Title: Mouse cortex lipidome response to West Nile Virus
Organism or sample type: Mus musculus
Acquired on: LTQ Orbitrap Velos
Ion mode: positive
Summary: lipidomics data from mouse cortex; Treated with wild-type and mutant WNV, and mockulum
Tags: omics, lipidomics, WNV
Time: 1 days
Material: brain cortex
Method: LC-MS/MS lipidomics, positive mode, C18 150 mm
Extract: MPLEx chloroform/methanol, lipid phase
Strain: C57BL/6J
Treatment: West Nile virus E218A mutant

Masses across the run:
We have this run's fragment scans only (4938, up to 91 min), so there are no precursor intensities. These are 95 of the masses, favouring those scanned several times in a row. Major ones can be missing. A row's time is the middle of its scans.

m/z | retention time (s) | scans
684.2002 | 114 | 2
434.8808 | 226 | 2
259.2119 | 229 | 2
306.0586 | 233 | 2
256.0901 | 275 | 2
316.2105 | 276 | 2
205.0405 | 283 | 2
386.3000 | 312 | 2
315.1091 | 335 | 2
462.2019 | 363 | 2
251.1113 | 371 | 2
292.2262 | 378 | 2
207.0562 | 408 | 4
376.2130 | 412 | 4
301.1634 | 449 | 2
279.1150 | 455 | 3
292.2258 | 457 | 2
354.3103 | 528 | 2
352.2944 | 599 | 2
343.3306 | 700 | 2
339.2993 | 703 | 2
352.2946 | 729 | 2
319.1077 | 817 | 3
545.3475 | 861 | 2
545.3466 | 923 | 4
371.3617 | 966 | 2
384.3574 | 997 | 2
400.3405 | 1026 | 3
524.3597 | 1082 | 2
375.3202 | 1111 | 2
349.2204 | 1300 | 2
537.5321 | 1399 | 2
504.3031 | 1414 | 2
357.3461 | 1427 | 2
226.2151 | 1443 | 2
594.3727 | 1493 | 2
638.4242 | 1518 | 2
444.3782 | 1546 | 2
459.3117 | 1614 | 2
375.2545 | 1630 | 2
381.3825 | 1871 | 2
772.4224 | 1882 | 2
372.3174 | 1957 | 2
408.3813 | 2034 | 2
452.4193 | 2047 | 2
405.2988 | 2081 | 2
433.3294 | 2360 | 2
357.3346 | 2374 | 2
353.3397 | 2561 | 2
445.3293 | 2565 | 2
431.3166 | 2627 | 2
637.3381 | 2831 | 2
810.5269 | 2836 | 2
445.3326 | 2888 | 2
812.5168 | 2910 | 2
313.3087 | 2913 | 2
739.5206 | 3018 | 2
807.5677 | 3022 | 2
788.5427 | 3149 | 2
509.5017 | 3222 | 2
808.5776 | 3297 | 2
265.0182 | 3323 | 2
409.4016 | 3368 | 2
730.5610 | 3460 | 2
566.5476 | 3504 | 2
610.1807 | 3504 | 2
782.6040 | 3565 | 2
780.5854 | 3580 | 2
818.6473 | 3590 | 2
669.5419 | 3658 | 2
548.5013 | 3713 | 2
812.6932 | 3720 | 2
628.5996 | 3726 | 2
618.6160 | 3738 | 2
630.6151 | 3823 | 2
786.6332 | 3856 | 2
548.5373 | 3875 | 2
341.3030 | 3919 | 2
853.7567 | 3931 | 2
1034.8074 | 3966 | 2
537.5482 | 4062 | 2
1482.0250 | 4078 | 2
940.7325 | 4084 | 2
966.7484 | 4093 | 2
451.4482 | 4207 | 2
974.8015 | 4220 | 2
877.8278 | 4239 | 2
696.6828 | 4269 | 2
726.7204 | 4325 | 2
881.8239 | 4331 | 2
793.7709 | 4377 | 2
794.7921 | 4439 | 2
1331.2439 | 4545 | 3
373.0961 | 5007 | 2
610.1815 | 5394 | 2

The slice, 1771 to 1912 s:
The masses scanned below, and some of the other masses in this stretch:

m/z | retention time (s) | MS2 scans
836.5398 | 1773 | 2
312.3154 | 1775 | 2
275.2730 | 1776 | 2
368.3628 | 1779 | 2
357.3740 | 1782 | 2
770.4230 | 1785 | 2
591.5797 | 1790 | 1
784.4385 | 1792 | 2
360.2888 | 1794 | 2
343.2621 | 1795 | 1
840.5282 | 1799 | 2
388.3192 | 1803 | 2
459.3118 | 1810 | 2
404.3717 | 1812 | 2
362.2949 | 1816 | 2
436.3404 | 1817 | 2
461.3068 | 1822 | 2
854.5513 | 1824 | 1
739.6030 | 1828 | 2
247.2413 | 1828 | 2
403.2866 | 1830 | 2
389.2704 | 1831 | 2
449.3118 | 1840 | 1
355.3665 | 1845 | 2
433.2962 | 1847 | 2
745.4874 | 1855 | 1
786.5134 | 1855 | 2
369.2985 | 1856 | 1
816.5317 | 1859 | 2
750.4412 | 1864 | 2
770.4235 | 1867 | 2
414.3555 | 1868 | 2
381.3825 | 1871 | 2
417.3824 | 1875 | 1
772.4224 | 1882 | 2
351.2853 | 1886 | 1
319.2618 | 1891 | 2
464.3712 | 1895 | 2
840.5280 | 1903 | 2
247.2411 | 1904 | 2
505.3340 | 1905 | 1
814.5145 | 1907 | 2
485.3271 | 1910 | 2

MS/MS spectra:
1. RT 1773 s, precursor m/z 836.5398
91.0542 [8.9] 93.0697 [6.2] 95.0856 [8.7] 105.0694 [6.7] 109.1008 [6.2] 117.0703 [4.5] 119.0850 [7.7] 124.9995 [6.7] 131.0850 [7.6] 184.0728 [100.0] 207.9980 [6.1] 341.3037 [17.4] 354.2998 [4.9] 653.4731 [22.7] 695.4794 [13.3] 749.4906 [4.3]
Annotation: Likely the lipid PS 40:6 (C46H78NO10P, [M+H]+).
Fragment ions: m/z 91.0542 C7H7+; m/z 93.0697 C7H9+; m/z 95.0856 C7H11+; m/z 105.0694 C8H9+; m/z 109.1008 C8H13+; m/z 117.0703 C9H9+; m/z 119.0850 C9H11+; m/z 124.9995 C2H6O4P+; m/z 131.0850 C10H11+; m/z 184.0728 C5H15NO4P+; m/z 341.3037 C21H41O3+; m/z 354.2998 C21H40NO3+; m/z 695.4794 C43H68O5P+

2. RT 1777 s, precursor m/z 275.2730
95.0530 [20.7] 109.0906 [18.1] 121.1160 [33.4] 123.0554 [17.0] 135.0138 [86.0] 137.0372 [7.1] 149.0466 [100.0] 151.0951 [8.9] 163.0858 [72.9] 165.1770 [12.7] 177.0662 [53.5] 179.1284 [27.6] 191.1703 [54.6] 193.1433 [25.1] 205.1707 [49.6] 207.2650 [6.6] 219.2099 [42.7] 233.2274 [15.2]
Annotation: The ion is C20H35+. This scan alone may not settle the call. Some main peaks are unassigned, so the spectrum may be mixed.

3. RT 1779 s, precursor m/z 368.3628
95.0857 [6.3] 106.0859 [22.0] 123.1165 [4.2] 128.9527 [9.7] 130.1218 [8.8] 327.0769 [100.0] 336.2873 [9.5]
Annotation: Small ions: 106.0859 C4H12NO2+, 95.0857 C7H11+.

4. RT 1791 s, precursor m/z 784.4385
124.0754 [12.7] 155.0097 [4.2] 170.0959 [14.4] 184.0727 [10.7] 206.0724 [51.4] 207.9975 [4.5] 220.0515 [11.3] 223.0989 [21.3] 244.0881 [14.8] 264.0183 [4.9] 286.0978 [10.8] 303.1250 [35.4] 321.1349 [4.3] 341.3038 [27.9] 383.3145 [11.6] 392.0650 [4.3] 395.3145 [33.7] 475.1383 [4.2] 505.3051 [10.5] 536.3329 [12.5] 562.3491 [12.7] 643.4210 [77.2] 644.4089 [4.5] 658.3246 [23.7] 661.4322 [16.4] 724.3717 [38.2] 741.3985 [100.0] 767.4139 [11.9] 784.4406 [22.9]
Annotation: Neutral losses: NH3 to 767.4139, C2H8NO4P to 643.4210. Small ions: 170.0959 C12H12N+, 124.0754 C7H10NO+.

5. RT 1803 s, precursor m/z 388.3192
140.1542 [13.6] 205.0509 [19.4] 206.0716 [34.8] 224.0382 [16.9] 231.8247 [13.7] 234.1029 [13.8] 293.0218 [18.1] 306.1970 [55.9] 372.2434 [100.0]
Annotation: Ion formula probably C25H42NO2+. This scan alone may not settle the call.

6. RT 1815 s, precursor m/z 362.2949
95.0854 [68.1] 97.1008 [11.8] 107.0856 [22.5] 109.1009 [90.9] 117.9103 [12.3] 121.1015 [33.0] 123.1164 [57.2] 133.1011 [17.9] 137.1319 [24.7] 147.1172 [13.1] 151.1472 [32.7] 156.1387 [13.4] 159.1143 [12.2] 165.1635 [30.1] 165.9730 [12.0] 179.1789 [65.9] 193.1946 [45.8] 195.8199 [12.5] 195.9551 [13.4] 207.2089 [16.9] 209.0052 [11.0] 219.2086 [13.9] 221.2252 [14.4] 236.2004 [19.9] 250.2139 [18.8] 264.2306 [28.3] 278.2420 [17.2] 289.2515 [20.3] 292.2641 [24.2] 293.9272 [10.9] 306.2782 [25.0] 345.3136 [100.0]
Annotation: Small ions: 156.1387 C9H18NO+, 151.1472 C11H19+, 147.1172 C11H15+, 137.1319 C10H17+, 133.1011 C10H13+, 123.1164 C9H15+, 121.1015 C9H13+, 109.1009 C8H13+, 107.0856 C8H11+, 97.1008 C7H13+, 95.0854 C7H11+.

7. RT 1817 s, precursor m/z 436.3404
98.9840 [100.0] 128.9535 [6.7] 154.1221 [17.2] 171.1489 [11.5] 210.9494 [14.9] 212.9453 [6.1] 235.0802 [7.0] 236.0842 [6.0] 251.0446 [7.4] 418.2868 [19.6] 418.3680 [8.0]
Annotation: Ion formula probably C26H46NO4+. This scan alone may not settle the call. Some main peaks are unassigned, so the spectrum may be mixed.

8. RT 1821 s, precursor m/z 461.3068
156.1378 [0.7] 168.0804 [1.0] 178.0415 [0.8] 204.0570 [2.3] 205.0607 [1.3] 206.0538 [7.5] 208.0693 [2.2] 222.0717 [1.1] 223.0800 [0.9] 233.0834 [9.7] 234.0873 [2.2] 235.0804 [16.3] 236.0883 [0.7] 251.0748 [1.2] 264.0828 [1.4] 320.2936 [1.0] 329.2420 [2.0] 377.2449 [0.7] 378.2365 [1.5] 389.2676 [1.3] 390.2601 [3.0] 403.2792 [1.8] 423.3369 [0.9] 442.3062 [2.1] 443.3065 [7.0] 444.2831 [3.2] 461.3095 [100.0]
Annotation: Candidate ion formulas, none certain: C23H42N4NaO4+, score 0.10. Neutral losses: NH3 to 444.2831.

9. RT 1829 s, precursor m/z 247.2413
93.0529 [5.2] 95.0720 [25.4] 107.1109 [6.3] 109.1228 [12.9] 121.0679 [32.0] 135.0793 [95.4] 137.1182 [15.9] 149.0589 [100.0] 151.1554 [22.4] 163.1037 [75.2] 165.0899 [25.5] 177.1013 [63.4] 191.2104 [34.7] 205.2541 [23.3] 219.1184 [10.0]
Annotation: The ion is C18H31+. This scan alone may not settle the call. Some main peaks are unassigned, so the spectrum may be mixed.

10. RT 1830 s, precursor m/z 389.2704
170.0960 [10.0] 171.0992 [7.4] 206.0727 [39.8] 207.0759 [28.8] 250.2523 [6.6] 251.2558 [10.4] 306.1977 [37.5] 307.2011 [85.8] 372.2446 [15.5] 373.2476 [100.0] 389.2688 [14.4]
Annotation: Neutral losses: NH3 to 372.2446. Small ions: 170.0960 C12H12N+.

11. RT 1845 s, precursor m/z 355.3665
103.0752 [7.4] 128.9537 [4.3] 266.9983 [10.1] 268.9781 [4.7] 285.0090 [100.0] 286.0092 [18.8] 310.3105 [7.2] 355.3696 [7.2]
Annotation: Likely siloxane background ion.

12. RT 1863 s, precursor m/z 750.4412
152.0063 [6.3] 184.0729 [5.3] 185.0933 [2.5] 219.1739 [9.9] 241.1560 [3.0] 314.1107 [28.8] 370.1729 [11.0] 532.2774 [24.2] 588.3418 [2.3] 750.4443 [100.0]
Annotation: Ion C44H61N3NaO6+, likely [M+Na]+ of C44H61N3O6; structure open.
Fragment ions: m/z 152.0063 C3H3N3NaO3+; m/z 185.0933 C11H14NaO+; m/z 219.1739 C15H23O+; m/z 241.1560 C15H22NaO+; m/z 314.1107 C14H17N3NaO4+; m/z 370.1729 C18H25N3NaO4+; m/z 750.4443 C44H61N3NaO6+ precursor
Ranked candidates for C44H61N3O6 [M+Na]+: CC(C)(C)c1cc(Cn2c(=O)n(Cc3cc(C(C)(C)C)c(O)c(C(C)(C)C)c3)c(=O)n(Cc3cc(C(C)(C)C)c(O)c(C(C)(C)C)c3)c2=O)ccc1O, p=24%; CCCCc1cc(O)ccc1Cn1c(=O)n(Cc2cc(CCCC)c(O)c(CCCC)c2)c(=O)n(Cc2cc(CCCC)c(O)c(CCCC)c2)c1=O, p=3%; something else, p=73%

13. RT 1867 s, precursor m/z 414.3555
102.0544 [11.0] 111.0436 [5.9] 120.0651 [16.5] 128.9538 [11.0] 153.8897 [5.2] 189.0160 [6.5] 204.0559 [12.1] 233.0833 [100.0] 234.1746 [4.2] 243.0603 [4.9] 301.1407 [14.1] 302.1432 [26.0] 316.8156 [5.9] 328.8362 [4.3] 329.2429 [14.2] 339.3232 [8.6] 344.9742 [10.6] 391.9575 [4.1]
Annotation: Ion formula probably C24H48NO4+.

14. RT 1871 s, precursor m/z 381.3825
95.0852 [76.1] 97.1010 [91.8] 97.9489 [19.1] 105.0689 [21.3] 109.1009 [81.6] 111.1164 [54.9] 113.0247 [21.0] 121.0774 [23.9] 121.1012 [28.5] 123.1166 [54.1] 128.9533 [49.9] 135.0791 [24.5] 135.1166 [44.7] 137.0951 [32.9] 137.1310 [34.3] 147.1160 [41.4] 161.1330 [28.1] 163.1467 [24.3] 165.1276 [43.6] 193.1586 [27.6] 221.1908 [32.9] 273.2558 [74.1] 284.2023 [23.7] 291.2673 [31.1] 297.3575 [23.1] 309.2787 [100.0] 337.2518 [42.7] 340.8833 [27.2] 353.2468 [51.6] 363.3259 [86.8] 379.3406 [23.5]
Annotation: Small ions: 165.1276 C11H17O+, 147.1160 C11H15+, 135.1166 C10H15+, 123.1166 C9H15+, 121.1012 C9H13+, 111.1164 C8H15+, 109.1009 C8H13+, 105.0689 C8H9+, 97.1010 C7H13+, 95.0852 C7H11+.

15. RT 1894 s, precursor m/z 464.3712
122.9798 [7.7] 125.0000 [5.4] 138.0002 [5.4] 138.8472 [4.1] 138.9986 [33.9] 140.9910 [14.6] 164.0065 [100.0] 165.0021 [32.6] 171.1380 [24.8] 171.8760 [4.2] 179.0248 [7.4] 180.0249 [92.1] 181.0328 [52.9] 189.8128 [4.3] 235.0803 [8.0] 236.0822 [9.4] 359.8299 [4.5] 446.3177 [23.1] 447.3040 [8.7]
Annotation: Ion formula probably C28H50NO4+. This scan alone may not settle the call. Some main peaks are unassigned, so the spectrum may be mixed.

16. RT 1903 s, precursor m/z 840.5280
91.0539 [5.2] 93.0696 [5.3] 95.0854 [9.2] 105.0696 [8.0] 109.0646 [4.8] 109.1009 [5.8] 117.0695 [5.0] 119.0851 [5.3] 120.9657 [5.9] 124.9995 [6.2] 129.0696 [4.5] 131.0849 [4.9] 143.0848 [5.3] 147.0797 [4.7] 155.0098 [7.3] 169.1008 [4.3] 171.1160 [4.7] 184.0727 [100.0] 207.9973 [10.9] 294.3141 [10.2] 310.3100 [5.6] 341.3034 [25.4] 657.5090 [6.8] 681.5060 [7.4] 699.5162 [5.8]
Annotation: Small ions: 143.0848 C11H11+, 119.0851 C9H11+, 117.0695 C9H9+, 109.1009 C8H13+, 105.0696 C8H9+, 95.0854 C7H11+, 93.0696 C7H9+, 91.0539 C7H7+.

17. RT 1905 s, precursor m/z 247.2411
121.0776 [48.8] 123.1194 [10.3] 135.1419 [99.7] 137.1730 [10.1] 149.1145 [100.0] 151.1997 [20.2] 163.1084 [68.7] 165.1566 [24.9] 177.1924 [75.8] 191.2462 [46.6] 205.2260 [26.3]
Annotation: The ion is C18H31+. This scan alone may not settle the call. Some main peaks are unassigned, so the spectrum may be mixed.

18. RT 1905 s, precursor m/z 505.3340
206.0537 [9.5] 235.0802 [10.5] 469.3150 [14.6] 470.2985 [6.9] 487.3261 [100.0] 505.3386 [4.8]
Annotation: Candidate ion formulas, none certain: C25H46N4NaO5+, score 0.48. Neutral losses: H2O to 487.3261, 2 H2O to 469.3150.

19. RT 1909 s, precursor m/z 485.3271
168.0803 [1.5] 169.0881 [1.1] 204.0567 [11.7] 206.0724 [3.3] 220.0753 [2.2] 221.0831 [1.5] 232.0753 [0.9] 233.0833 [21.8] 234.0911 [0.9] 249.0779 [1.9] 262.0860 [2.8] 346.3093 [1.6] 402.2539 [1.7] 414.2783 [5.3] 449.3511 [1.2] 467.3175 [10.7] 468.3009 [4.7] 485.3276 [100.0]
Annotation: Candidate ion formulas, none certain: C30H46ClN2O+, score 0.24. Neutral losses: NH3 to 468.3009, H2O to 467.3175.

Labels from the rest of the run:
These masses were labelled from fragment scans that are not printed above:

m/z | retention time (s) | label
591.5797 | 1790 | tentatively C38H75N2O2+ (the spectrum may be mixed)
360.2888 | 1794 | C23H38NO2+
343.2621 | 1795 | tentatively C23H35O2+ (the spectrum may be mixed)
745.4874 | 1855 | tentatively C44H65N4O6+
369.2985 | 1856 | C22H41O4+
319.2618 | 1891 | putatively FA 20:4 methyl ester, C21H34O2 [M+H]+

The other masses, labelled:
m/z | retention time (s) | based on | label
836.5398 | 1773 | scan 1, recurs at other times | likely PS 40:6, C46H78NO10P [M+H]+ (perhaps background, or a peak's tail)
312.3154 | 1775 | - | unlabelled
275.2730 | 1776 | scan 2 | probably C20H35+ (the spectrum may be mixed)
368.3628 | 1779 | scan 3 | unlabelled
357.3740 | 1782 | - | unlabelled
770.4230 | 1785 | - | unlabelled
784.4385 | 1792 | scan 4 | unlabelled
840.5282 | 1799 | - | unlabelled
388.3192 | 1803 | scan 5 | tentatively C25H42NO2+
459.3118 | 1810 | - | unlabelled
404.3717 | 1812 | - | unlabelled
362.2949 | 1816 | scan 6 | unlabelled
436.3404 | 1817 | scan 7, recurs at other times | tentatively C26H46NO4+ (the spectrum may be mixed) (perhaps background, or a peak's tail)
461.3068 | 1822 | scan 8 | unlabelled
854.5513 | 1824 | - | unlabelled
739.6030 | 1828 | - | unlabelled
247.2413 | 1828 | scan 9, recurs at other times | probably C18H31+ (the spectrum may be mixed) (perhaps background, or a peak's tail)
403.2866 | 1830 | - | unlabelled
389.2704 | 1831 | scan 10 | unlabelled
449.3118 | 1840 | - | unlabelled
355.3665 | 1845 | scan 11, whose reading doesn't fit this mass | unlabelled
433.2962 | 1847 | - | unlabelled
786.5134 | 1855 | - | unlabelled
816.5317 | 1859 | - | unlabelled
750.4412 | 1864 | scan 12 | probably C44H61N3O6 [M+Na]+
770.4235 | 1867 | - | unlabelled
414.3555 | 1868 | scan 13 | tentatively C24H48NO4+
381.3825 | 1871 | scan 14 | unlabelled
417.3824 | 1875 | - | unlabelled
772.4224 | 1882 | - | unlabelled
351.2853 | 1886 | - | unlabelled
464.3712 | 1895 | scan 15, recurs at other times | tentatively C28H50NO4+ (the spectrum may be mixed) (perhaps background, or a peak's tail)
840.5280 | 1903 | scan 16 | unlabelled
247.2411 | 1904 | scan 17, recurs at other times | probably C18H31+ (the spectrum may be mixed) (perhaps background, or a peak's tail)
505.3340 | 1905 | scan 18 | unlabelled
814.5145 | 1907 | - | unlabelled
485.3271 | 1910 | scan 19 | unlabelled